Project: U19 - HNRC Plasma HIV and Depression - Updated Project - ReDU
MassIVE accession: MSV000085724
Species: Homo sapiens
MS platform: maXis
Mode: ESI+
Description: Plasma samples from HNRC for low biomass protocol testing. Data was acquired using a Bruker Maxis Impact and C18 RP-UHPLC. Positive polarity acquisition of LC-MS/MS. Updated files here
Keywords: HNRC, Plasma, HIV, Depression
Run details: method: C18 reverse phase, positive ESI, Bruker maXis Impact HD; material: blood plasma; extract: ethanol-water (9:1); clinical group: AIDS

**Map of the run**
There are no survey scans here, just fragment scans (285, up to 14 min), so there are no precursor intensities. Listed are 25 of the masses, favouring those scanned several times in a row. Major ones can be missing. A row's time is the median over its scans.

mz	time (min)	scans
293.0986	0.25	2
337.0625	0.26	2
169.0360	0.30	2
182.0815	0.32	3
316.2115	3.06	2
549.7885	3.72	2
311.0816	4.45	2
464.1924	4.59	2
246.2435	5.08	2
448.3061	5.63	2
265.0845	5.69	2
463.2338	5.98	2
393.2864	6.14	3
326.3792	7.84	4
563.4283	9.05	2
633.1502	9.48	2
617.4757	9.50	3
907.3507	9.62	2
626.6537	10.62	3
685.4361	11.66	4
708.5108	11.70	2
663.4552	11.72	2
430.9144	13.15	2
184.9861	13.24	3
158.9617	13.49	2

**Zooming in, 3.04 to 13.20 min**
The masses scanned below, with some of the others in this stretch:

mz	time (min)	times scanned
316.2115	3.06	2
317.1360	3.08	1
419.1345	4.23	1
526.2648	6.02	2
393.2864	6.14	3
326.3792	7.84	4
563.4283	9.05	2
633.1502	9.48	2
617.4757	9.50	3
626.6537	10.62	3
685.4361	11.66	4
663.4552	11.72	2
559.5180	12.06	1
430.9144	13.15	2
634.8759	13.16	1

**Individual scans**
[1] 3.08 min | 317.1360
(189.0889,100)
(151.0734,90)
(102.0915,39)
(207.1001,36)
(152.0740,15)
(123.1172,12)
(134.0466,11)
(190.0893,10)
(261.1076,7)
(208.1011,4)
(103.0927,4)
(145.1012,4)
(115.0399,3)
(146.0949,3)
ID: Low-mass fragments fit 123.1172 C9H15+, 102.0915 C5H12NO+.

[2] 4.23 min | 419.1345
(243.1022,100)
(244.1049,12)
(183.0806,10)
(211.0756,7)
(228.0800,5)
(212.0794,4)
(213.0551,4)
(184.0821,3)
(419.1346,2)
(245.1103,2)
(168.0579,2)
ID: Tentative composition C21H23O9+.

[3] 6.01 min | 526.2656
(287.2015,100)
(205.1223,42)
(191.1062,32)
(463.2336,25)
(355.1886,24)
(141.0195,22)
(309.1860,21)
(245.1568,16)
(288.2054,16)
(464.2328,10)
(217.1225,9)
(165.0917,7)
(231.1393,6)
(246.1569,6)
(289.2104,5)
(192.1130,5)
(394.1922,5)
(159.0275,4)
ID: Tentative composition C26H40NO10+. Another ion of the same compound would help confirm this.

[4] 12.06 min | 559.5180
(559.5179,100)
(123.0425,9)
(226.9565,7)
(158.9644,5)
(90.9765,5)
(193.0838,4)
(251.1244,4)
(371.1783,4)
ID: Tentative composition C34H68N2NaO2+. Another ion of the same compound would help confirm this.

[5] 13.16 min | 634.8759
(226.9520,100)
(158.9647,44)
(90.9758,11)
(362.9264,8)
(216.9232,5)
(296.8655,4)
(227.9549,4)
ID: Reads as salt cluster ion.

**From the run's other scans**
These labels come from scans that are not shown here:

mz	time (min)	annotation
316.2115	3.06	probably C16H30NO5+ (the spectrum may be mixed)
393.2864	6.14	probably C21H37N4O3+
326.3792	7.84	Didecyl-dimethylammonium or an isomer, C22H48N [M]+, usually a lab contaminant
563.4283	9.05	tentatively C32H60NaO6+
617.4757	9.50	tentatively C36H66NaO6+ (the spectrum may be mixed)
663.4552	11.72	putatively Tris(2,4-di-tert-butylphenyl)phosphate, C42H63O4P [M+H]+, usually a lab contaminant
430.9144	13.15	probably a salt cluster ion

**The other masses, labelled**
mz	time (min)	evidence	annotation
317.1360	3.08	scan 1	unknown
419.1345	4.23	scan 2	tentatively C21H23O9+
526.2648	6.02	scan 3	tentatively C26H40NO10+
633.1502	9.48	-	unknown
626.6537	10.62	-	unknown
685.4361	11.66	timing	probably [M+Na]+ of the molecule that gives 663.4552 (putatively Tris(2,4-di-tert-butylphenyl)phosphate), usually a lab contaminant
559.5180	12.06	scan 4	tentatively C34H68N2NaO2+
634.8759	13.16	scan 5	probably a salt cluster ion

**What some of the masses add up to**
- At 11.72 min, 2 masses probably come from one molecule, putatively Tris(2,4-di-tert-butylphenyl)phosphate (C42H63O4P), usually a lab contaminant: 663.4552 [M+H]+ and 685.4361 [M+Na]+.